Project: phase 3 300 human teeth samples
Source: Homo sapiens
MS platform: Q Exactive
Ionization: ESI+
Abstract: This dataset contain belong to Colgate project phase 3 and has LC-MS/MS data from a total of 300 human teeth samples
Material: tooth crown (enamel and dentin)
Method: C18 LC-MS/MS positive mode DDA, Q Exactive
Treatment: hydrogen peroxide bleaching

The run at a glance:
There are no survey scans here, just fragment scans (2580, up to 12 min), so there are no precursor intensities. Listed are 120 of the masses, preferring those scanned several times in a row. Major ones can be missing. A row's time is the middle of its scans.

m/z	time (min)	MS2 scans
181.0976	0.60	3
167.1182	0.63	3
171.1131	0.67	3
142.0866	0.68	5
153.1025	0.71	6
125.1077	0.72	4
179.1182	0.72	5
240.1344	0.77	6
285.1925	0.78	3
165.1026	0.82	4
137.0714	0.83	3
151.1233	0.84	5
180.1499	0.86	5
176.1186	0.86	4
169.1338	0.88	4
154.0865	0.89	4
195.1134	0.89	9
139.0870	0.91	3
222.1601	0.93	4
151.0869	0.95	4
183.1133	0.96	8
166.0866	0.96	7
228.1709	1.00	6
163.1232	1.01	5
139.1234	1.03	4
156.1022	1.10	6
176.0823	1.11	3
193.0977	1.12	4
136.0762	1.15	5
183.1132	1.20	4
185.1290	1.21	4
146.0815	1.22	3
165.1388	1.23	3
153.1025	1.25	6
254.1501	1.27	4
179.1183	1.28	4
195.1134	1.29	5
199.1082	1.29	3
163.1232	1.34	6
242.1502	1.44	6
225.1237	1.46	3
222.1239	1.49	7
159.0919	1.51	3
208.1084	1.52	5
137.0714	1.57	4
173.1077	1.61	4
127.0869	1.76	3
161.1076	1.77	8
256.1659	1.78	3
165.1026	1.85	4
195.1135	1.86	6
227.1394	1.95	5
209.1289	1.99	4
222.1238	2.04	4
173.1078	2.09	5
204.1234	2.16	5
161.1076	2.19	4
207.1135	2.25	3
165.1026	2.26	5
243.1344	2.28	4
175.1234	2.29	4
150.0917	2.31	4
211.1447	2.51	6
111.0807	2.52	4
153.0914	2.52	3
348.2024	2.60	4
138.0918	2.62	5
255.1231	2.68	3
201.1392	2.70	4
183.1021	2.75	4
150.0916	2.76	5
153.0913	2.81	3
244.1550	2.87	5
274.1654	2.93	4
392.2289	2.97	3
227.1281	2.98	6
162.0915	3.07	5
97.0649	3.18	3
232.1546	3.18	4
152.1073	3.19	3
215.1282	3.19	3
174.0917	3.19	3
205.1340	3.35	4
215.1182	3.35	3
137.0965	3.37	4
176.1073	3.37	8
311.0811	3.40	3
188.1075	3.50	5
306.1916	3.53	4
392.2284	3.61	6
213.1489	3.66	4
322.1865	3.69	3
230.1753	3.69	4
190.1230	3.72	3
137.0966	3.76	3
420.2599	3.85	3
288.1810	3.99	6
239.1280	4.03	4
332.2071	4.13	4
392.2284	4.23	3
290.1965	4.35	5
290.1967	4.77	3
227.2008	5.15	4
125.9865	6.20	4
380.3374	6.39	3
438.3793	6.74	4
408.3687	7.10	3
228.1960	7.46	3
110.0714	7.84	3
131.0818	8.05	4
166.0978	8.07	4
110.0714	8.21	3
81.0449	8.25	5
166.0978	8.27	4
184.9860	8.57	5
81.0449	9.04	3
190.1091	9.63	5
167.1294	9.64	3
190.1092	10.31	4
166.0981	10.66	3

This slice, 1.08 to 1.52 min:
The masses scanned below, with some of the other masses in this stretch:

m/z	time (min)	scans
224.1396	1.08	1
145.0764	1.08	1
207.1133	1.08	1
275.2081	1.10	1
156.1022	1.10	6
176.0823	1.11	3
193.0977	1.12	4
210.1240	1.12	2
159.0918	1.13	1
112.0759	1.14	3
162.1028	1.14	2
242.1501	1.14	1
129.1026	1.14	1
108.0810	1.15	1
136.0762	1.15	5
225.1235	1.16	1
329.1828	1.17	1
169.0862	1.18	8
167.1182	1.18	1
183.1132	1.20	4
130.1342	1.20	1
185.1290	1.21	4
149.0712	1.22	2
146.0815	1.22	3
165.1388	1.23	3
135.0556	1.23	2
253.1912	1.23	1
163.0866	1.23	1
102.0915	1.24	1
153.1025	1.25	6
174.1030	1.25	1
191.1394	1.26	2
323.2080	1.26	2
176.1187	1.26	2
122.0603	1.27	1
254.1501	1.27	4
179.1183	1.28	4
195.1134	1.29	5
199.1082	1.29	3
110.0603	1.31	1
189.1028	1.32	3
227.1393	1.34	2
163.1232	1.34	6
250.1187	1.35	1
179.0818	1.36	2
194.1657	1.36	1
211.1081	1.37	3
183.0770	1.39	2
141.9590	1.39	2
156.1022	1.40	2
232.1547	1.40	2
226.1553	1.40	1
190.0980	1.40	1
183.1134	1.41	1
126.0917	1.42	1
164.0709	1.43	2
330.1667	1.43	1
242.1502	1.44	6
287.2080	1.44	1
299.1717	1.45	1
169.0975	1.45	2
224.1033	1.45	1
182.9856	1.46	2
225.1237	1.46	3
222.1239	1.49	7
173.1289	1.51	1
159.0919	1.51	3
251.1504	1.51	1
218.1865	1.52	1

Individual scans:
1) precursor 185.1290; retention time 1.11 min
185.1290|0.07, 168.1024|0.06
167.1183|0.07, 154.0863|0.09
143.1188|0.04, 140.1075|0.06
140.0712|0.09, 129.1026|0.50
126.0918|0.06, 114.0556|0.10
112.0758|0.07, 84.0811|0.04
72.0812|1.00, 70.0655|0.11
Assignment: Composition C9H17N2O2+; not identified further. Estimated probability 0.99.
Peak formulas, by exact mass:
  70.0655 = C4H8N+
  72.0812 = C4H10N+
  112.0758 = C6H10NO+
  114.0556 = C5H8NO2+
  126.0918 = C7H12NO+
  129.1026 = C6H13N2O+
  140.0712 = C7H10NO2+
  140.1075 = C8H14NO+
  154.0863 = C8H12NO2+
  167.1183 = C9H15N2O+
  168.1024 = C9H14NO2+
  185.1290 = precursor

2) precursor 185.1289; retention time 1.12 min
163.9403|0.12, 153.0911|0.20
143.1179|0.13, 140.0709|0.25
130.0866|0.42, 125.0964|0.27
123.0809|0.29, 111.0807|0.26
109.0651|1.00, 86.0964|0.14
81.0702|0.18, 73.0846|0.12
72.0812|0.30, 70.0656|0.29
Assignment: Ion formula probably C9H17N2O2+. Estimated probability 0.72.
Peak formulas, by exact mass:
  70.0656 = C4H8N+
  72.0812 = C4H10N+
  81.0702 = C6H9+
  86.0964 = C5H12N+
  109.0651 = C7H9O+
  111.0807 = C7H11O+
  125.0964 = C8H13O+
  130.0866 = C6H12NO2+
  140.0709 = C7H10NO2+
  143.1179 = C7H15N2O+

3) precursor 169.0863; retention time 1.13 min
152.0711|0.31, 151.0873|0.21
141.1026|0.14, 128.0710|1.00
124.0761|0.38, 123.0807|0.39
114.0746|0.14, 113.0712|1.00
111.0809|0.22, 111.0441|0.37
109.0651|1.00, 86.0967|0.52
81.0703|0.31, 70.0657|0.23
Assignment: Mass differences fit C2H4O2 to 109.0651. Small ions: 128.0710 C6H10NO2+, 124.0761 C7H10NO+, 113.0712 C5H9N2O+, 111.0809 C7H11O+, 111.0441 C6H7O2+, 109.0651 C7H9O+, 81.0703 C6H9+.

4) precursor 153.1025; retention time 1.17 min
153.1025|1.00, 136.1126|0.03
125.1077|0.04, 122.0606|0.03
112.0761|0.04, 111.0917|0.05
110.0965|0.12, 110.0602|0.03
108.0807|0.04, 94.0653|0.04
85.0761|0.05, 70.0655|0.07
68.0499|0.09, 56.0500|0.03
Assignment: Composition C8H13N2O+; not identified further. Estimated probability 0.99.
Peak formulas, by exact mass:
  56.0500 = C3H6N+
  68.0499 = C4H6N+
  70.0655 = C4H8N+
  85.0761 = C4H9N2+
  94.0653 = C6H8N+
  108.0807 = C7H10N+
  110.0602 = C6H8NO+
  110.0965 = C7H12N+
  111.0917 = C6H11N2+
  112.0761 = C6H10NO+
  122.0606 = C7H8NO+
  125.1077 = C7H13N2+
  153.1025 = precursor

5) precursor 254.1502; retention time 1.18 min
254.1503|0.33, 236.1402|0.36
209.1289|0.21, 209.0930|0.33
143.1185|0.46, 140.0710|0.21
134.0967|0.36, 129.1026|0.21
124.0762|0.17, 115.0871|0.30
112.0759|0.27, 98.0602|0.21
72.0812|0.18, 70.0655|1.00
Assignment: C12H20N3O3+; most likely C12H19N3O3 as [M+H]+. No structure assigned. Estimated probability 0.86.
Peak formulas, by exact mass:
  70.0655 = C4H8N+
  72.0812 = C4H10N+
  98.0602 = C5H8NO+
  112.0759 = C6H10NO+
  115.0871 = C5H11N2O+
  124.0762 = C7H10NO+
  129.1026 = C6H13N2O+
  134.0967 = C9H12N+
  140.0710 = C7H10NO2+
  143.1185 = C7H15N2O+
  209.0930 = C10H13N2O3+
  209.1289 = C11H17N2O2+
  236.1402 = C12H18N3O2+
  254.1503 = precursor

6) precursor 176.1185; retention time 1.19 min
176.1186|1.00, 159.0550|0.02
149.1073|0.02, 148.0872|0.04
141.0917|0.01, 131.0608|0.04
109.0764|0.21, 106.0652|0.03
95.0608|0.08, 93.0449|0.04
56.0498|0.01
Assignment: Composition C10H14N3+; not identified further. Estimated probability 0.96.
Peak formulas, by exact mass:
  56.0498 = C3H6N+
  93.0449 = C5H5N2+
  95.0608 = C5H7N2+
  106.0652 = C7H8N+
  109.0764 = C6H9N2+
  131.0608 = C8H7N2+
  148.0872 = C8H10N3+
  149.1073 = C9H13N2+
  176.1186 = precursor

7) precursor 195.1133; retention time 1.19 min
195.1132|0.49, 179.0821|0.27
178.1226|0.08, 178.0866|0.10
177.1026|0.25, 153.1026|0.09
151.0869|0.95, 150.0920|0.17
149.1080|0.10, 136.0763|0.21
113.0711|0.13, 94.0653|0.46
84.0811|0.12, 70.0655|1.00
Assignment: C10H15N2O2+; most likely C10H14N2O2 as [M+H]+. No structure assigned. Estimated probability 0.83.
Peak formulas, by exact mass:
  70.0655 = C4H8N+
  84.0811 = C5H10N+
  94.0653 = C6H8N+
  113.0711 = C5H9N2O+
  136.0763 = C8H10NO+
  149.1080 = C9H13N2+
  150.0920 = C9H12NO+
  151.0869 = C8H11N2O+
  153.1026 = C8H13N2O+
  177.1026 = C10H13N2O+
  178.0866 = C10H12NO2+
  179.0821 = C9H11N2O2+
  195.1132 = precursor
Candidates for C10H14N2O2 [M+H]+, with the chance of each:
  Laccarin, CC(O)=C1C(O)=NC2C1=NCCC2C (0.09)
  O=C1C2CCCN2C(=O)C2CCCN12 (0.09)
  something else (0.82)

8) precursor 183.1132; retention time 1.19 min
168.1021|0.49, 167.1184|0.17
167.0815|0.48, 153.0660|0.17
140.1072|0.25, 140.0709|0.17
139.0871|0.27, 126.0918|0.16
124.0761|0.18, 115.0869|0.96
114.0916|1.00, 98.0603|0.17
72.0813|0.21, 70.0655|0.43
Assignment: Ion formula probably C9H15N2O2+. Estimated probability 0.65.
Peak formulas, by exact mass:
  70.0655 = C4H8N+
  72.0813 = C4H10N+
  98.0603 = C5H8NO+
  114.0916 = C6H12NO+
  115.0869 = C5H11N2O+
  124.0761 = C7H10NO+
  126.0918 = C7H12NO+
  139.0871 = C7H11N2O+
  140.0709 = C7H10NO2+
  140.1072 = C8H14NO+
  153.0660 = C7H9N2O2+
  167.0815 = C8H11N2O2+

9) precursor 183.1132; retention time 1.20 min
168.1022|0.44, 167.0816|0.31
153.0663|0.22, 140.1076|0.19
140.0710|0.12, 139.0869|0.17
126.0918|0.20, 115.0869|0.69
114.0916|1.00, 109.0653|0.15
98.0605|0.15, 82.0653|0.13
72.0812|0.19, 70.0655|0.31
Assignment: Ion formula probably C9H15N2O2+. Estimated probability 0.65.
Peak formulas, by exact mass:
  70.0655 = C4H8N+
  72.0812 = C4H10N+
  82.0653 = C5H8N+
  98.0605 = C5H8NO+
  109.0653 = C7H9O+
  114.0916 = C6H12NO+
  115.0869 = C5H11N2O+
  126.0918 = C7H12NO+
  139.0869 = C7H11N2O+
  140.0710 = C7H10NO2+
  140.1076 = C8H14NO+
  153.0663 = C7H9N2O2+
  167.0816 = C8H11N2O2+

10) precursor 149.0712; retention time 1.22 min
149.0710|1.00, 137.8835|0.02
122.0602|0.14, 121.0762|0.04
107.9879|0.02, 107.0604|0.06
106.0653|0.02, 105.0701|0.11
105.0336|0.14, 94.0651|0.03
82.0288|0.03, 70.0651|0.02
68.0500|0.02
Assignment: Composition C8H9N2O+; not identified further. Estimated probability 0.96.
Peak formulas, by exact mass:
  68.0500 = C4H6N+
  82.0288 = C4H4NO+
  94.0651 = C6H8N+
  105.0336 = C7H5O+
  106.0653 = C7H8N+
  107.0604 = C6H7N2+
  121.0762 = C7H9N2+
  122.0602 = C7H8NO+
  149.0710 = precursor

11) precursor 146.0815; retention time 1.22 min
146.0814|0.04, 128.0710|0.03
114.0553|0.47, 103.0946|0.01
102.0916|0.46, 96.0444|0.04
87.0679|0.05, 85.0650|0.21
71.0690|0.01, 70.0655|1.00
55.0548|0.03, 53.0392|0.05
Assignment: Composition C6H12NO3+; not identified further. Estimated probability 1.00.
Peak formulas, by exact mass:
  53.0392 = C4H5+
  70.0655 = C4H8N+
  85.0650 = C5H9O+
  96.0444 = C5H6NO+
  102.0916 = C5H12NO+
  114.0553 = C5H8NO2+
  146.0814 = precursor

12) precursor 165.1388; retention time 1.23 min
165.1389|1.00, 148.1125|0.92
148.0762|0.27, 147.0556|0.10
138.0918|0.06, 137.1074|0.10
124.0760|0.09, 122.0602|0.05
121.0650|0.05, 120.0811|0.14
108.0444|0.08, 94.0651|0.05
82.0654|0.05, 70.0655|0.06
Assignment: Composition C10H17N2+; not identified further. Estimated probability 0.97.
Peak formulas, by exact mass:
  70.0655 = C4H8N+
  82.0654 = C5H8N+
  94.0651 = C6H8N+
  120.0811 = C8H10N+
  137.1074 = C8H13N2+
  148.1125 = C10H14N+
  165.1389 = precursor

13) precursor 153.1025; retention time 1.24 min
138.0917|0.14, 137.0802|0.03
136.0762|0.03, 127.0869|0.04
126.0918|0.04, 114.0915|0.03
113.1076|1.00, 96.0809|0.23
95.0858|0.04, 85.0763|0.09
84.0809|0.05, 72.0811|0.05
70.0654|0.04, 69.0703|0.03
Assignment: Ion formula probably C8H13N2O+. Estimated probability 0.71.
Peak formulas, by exact mass:
  72.0811 = C4H10N+
  84.0809 = C5H10N+
  85.0763 = C4H9N2+
  95.0858 = C7H11+
  96.0809 = C6H10N+
  126.0918 = C7H12NO+

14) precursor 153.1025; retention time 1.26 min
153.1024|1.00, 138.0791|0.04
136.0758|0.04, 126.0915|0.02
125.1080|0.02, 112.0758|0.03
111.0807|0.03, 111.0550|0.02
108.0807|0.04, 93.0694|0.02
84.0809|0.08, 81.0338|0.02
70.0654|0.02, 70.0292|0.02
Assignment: Composition C8H13N2O+; not identified further. Estimated probability 1.00.
Peak formulas, by exact mass:
  70.0292 = C3H4NO+
  70.0654 = C4H8N+
  81.0338 = C5H5O+
  84.0809 = C5H10N+
  93.0694 = C7H9+
  108.0807 = C7H10N+
  111.0550 = C5H7N2O+
  111.0807 = C7H11O+
  112.0758 = C6H10NO+
  125.1080 = C7H13N2+
  126.0915 = C7H12NO+
  136.0758 = C8H10NO+
  138.0791 = C7H10N2O+•
  153.1024 = precursor

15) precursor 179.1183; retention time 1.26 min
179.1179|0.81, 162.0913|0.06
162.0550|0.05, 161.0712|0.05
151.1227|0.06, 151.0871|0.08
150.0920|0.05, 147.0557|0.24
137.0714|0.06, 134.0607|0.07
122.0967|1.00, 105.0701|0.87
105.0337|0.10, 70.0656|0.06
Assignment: Composition C10H15N2O+; not identified further. Estimated probability 1.00. Class: Carboxylic acids and derivatives.
Peak formulas, by exact mass:
  70.0656 = C4H8N+
  105.0337 = C7H5O+
  105.0701 = C8H9+
  122.0967 = C8H12N+
  134.0607 = C8H8NO+
  137.0714 = C7H9N2O+
  150.0920 = C9H12NO+
  151.0871 = C8H11N2O+
  151.1227 = C9H15N2+
  162.0913 = C10H12NO+
  179.1179 = precursor

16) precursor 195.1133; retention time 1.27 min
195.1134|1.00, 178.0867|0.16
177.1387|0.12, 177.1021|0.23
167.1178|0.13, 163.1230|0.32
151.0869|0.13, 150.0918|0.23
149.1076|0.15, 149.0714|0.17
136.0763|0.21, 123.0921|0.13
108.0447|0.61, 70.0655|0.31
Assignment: Composition C10H15N2O2+; not identified further. Estimated probability 0.94.
Peak formulas, by exact mass:
  70.0655 = C4H8N+
  108.0447 = C6H6NO+
  136.0763 = C8H10NO+
  149.0714 = C8H9N2O+
  149.1076 = C9H13N2+
  150.0918 = C9H12NO+
  151.0869 = C8H11N2O+
  167.1178 = C9H15N2O+
  177.1021 = C10H13N2O+
  178.0867 = C10H12NO2+
  195.1134 = precursor
Candidates for C10H14N2O2 [M+H]+, with the chance of each:
  O=C1C2CCCN2C(=O)C2CCCN12 (0.07)
  Laccarin, CC(O)=C1C(O)=NC2C1=NCCC2C (0.05)
  something else (0.88)

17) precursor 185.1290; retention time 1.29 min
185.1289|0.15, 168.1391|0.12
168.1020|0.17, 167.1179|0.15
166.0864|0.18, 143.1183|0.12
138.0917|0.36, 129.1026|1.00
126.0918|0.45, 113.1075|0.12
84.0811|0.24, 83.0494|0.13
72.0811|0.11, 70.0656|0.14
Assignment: Composition C9H17N2O2+; not identified further. Estimated probability 0.99.
Peak formulas, by exact mass:
  70.0656 = C4H8N+
  72.0811 = C4H10N+
  83.0494 = C5H7O+
  84.0811 = C5H10N+
  113.1075 = C6H13N2+
  126.0918 = C7H12NO+
  129.1026 = C6H13N2O+
  138.0917 = C8H12NO+
  143.1183 = C7H15N2O+
  167.1179 = C9H15N2O+
  168.1020 = C9H14NO2+
  185.1289 = precursor

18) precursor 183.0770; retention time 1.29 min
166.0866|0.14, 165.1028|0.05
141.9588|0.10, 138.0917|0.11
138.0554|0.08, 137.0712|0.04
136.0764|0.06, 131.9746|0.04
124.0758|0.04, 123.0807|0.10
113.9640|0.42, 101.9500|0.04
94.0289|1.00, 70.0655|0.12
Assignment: C8H11N2O3+; most likely C8H10N2O3 as [M+H]+. No structure assigned. Estimated probability 0.93. Class: Carboxylic acids and derivatives.
Peak formulas, by exact mass:
  70.0655 = C4H8N+
  94.0289 = C5H4NO+
  137.0712 = C7H9N2O+
  138.0554 = C7H8NO2+
Candidates for C8H10N2O3 [M+H]+, with the chance of each:
  2-(1H-pyrrole-2-carbonylamino)propanoic acid, CC(NC(=O)c1ccc[nH]1)C(=O)O (0.14)
  something else (0.86)

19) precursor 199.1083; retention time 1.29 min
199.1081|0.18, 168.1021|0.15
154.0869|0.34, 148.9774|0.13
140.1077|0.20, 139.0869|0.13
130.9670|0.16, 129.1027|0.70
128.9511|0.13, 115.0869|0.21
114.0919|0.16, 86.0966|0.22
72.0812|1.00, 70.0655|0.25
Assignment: Composition C9H15N2O3+; not identified further. Estimated probability 1.00. Class: Carboxylic acids and derivatives.
Peak formulas, by exact mass:
  70.0655 = C4H8N+
  72.0812 = C4H10N+
  86.0966 = C5H12N+
  114.0919 = C6H12NO+
  115.0869 = C5H11N2O+
  129.1027 = C6H13N2O+
  139.0869 = C7H11N2O+
  140.1077 = C8H14NO+
  154.0869 = C8H12NO2+
  199.1081 = precursor

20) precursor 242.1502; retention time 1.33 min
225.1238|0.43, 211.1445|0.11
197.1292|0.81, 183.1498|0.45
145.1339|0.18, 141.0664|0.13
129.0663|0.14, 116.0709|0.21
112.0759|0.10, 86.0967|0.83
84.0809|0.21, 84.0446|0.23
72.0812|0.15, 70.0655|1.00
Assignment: Composition C11H20N3O3+; not identified further. Estimated probability 0.98. Class: Carboxylic acids and derivatives.
Peak formulas, by exact mass:
  70.0655 = C4H8N+
  72.0812 = C4H10N+
  84.0446 = C4H6NO+
  84.0809 = C5H10N+
  86.0967 = C5H12N+
  112.0759 = C6H10NO+
  116.0709 = C5H10NO2+
  129.0663 = C5H9N2O2+
  141.0664 = C6H9N2O2+
  145.1339 = C7H17N2O+
  183.1498 = C10H19N2O+
  197.1292 = C10H17N2O2+
  225.1238 = C11H17N2O3+
Candidates for C11H19N3O3 [M+H]+, with the chance of each:
  CC(C)CC1NC(=O)C(CCC(N)=O)NC1=O (0.12)
  something else (0.88)

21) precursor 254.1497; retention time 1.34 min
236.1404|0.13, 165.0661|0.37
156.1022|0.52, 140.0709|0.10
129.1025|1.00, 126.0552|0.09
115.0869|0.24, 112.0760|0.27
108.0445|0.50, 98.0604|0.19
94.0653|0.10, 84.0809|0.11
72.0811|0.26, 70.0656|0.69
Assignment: Ion formula probably C12H20N3O3+. This scan alone may not settle the call. Estimated probability 0.71.
Peak formulas, by exact mass:
  70.0656 = C4H8N+
  72.0811 = C4H10N+
  84.0809 = C5H10N+
  94.0653 = C6H8N+
  98.0604 = C5H8NO+
  108.0445 = C6H6NO+
  112.0760 = C6H10NO+
  115.0869 = C5H11N2O+
  126.0552 = C6H8NO2+
  129.1025 = C6H13N2O+
  140.0709 = C7H10NO2+
  156.1022 = C8H14NO2+
  165.0661 = C8H9N2O2+
  236.1404 = C12H18N3O2+

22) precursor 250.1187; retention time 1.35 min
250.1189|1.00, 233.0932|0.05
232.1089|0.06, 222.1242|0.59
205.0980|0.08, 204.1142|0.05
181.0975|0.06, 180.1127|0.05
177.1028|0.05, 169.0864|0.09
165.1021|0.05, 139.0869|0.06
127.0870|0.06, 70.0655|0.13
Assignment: Composition C12H16N3O3+; not identified further. Estimated probability 0.99.
Peak formulas, by exact mass:
  70.0655 = C4H8N+
  127.0870 = C6H11N2O+
  139.0869 = C7H11N2O+
  165.1021 = C9H13N2O+
  169.0864 = C9H13O3+
  177.1028 = C10H13N2O+
  180.1127 = C9H14N3O+
  181.0975 = C9H13N2O2+
  204.1142 = C11H14N3O+
  205.0980 = C11H13N2O2+
  222.1242 = C11H16N3O2+
  232.1089 = C12H14N3O2+
  233.0932 = C12H13N2O3+
  250.1189 = precursor

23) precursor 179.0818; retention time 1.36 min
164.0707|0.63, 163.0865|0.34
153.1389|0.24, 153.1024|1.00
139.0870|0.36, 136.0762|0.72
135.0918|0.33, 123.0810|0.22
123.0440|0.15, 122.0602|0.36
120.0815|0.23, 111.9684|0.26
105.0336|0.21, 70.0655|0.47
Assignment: Ion formula probably C9H11N2O2+. This scan alone may not settle the call. Estimated probability 0.80.
Peak formulas, by exact mass:
  70.0655 = C4H8N+
  105.0336 = C7H5O+
  120.0815 = C8H10N+
  122.0602 = C7H8NO+
  123.0440 = C7H7O2+
  135.0918 = C8H11N2+
  136.0762 = C8H10NO+

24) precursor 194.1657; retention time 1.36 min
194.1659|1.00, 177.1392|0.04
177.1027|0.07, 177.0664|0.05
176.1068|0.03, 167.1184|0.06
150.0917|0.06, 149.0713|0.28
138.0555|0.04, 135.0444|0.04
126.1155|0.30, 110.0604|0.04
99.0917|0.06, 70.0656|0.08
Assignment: Ion formula probably C11H20N3+. This ion alone may not settle the call.

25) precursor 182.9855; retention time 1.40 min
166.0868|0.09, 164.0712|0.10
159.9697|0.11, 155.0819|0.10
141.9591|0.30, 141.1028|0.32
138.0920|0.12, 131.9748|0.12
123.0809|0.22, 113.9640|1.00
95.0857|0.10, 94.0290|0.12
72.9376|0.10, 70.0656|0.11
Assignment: Probably not a sample metabolite as such: iron adduct ion, FeC5H7N2O2+. Estimated probability 0.70.

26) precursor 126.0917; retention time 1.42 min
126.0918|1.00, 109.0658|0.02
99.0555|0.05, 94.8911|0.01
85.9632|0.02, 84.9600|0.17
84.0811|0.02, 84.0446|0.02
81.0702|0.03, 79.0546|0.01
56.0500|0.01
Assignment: Ion formula probably C7H12NO+.

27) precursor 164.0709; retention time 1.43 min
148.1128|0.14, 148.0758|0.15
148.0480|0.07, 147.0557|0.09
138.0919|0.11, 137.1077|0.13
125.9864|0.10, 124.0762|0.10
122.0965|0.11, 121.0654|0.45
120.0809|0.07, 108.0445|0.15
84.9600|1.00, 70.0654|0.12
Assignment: Ion formula probably C9H10NO2+. Some main peaks are unassigned, so the spectrum may be mixed.

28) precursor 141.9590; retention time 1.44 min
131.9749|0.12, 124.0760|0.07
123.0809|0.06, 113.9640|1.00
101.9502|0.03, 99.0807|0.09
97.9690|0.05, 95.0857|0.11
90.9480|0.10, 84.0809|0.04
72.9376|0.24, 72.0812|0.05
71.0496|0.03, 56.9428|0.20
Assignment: Probably not a sample metabolite as such: iron adduct ion, FeC3H4NO2+. Estimated probability 0.97.

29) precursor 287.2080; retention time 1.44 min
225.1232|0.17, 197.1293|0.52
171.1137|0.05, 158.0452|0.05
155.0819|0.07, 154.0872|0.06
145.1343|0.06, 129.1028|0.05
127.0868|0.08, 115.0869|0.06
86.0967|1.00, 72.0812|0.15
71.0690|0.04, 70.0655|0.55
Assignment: Ranked ion formulas (unconfirmed): C13H27N4O3+ 0.66. Top candidate: [M+H]+ of C13H26N4O3. Under C13H27N4O3+: assigned ions: 197.1293 C10H17N2O2+, 171.1137 C8H15N2O2+, 155.0819 C7H11N2O2+, 154.0872 C8H12NO2+, 145.1343 C7H17N2O+, 129.1028 C6H13N2O+, 127.0868 C6H11N2O+, 115.0869 C5H11N2O+, 86.0967 C5H12N+, 72.0812 C4H10N+, 70.0655 C4H8N+.

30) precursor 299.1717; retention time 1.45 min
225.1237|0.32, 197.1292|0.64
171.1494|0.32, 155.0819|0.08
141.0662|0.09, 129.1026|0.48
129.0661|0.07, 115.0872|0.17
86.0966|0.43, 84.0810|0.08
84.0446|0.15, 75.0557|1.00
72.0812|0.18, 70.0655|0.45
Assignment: C13H23N4O4+; most likely C13H22N4O4 as [M+H]+. No structure assigned. Estimated probability 0.81.
Peak formulas, by exact mass:
  70.0655 = C4H8N+
  72.0812 = C4H10N+
  75.0557 = C2H7N2O+
  84.0446 = C4H6NO+
  84.0810 = C5H10N+
  86.0966 = C5H12N+
  115.0872 = C5H11N2O+
  129.0661 = C5H9N2O2+
  129.1026 = C6H13N2O+
  141.0662 = C6H9N2O2+
  155.0819 = C7H11N2O2+
  171.1494 = C9H19N2O+
  197.1292 = C10H17N2O2+
  225.1237 = C11H17N2O3+

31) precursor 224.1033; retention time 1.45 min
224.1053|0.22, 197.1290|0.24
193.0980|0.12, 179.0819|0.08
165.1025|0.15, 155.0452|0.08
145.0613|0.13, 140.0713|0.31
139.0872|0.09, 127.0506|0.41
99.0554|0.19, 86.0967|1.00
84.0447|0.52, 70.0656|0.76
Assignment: Composition C10H14N3O3+; not identified further. Estimated probability 0.91.
Peak formulas, by exact mass:
  70.0656 = C4H8N+
  84.0447 = C4H6NO+
  99.0554 = C4H7N2O+
  127.0506 = C5H7N2O2+
  139.0872 = C7H11N2O+
  140.0713 = C7H10NO2+
  145.0613 = C5H9N2O3+
  155.0452 = C6H7N2O3+
  165.1025 = C9H13N2O+
  179.0819 = C9H11N2O2+
  224.1053 = precursor

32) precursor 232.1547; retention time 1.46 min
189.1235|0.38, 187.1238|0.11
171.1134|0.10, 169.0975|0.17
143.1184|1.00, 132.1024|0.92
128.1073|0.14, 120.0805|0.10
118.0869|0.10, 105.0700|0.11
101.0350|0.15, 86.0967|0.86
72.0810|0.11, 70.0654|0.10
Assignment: Mass differences fit C6H10O4 to 86.0967. Small ions: 171.1134 C8H15N2O2+, 132.1024 C6H14NO2+, 128.1073 C7H14NO+, 118.0869 C5H12NO2+, 86.0967 C5H12N+, 72.0810 C4H10N+, 70.0654 C4H8N+. Commonly read as 86.0967 (leucine or isoleucine immonium), though other structures fit.

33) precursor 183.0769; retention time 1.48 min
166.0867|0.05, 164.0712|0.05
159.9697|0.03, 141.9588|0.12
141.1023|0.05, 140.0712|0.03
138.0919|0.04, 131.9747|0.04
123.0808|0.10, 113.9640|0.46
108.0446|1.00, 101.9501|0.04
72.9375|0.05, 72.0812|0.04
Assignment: C8H11N2O3+; most likely C8H10N2O3 as [M+H]+. No structure assigned. Estimated probability 0.87.
Peak formulas, by exact mass:
  108.0446 = C6H6NO+

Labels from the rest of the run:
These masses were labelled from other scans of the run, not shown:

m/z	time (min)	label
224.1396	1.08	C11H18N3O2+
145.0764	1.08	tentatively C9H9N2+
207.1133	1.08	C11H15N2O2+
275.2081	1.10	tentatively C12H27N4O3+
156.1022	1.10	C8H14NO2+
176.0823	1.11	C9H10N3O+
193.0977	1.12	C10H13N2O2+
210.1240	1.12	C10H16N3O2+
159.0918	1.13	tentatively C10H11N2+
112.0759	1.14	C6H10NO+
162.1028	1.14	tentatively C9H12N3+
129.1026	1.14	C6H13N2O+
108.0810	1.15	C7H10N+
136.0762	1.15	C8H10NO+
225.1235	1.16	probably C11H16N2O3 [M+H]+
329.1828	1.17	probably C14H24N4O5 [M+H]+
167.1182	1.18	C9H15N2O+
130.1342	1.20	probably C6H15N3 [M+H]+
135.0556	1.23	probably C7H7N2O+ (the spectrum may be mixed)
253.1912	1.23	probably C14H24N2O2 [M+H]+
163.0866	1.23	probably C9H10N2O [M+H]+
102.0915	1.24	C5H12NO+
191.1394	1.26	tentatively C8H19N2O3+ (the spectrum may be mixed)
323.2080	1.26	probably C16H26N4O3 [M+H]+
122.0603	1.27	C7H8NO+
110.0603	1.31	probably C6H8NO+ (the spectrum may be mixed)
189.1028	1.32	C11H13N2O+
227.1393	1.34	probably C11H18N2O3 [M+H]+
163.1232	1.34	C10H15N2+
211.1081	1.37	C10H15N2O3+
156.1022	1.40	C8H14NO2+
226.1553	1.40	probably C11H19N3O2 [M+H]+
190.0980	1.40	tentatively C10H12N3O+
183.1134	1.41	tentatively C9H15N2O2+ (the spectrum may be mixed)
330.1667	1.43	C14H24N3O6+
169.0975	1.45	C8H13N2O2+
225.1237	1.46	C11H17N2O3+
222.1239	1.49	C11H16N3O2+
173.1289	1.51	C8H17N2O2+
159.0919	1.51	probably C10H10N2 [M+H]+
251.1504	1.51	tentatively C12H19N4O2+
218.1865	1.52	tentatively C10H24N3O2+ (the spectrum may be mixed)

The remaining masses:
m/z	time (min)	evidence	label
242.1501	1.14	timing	probably [M+NH4]+ of the molecule that gives 225.1235 (C11H16N2O3)
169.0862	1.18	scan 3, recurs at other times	not assigned (perhaps background, or a peak's tail)
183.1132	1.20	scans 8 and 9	tentatively C9H15N2O2+
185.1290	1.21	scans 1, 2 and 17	C9H17N2O2+
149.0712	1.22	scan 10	C8H9N2O+
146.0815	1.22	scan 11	C6H12NO3+
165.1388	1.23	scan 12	C10H17N2+
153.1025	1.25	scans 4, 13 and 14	C8H13N2O+
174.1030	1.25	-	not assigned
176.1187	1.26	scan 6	C10H14N3+
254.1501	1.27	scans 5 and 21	probably C12H19N3O3 [M+H]+
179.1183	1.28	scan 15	C10H15N2O+
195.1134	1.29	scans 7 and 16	probably C10H14N2O2 [M+H]+
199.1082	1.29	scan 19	C9H15N2O3+
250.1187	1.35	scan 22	C12H16N3O3+
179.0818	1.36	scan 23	tentatively C9H11N2O2+
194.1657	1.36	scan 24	tentatively C11H20N3+
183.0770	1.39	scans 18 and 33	probably C8H10N2O3 [M+H]+
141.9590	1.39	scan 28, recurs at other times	probably an iron adduct ion (perhaps background, or a peak's tail)
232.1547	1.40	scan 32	not assigned
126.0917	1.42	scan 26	tentatively C7H12NO+
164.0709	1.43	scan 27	tentatively C9H10NO2+ (the spectrum may be mixed)
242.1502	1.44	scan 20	C11H20N3O3+
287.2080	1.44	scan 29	not assigned
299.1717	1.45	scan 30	probably C13H22N4O4 [M+H]+
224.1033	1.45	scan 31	C10H14N3O3+
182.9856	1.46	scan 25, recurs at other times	probably an iron adduct ion (perhaps background, or a peak's tail)

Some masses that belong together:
- At 1.16 min, 2 masses probably come from one molecule, C11H16N2O3: 225.1235 [M+H]+ and 242.1501 [M+NH4]+.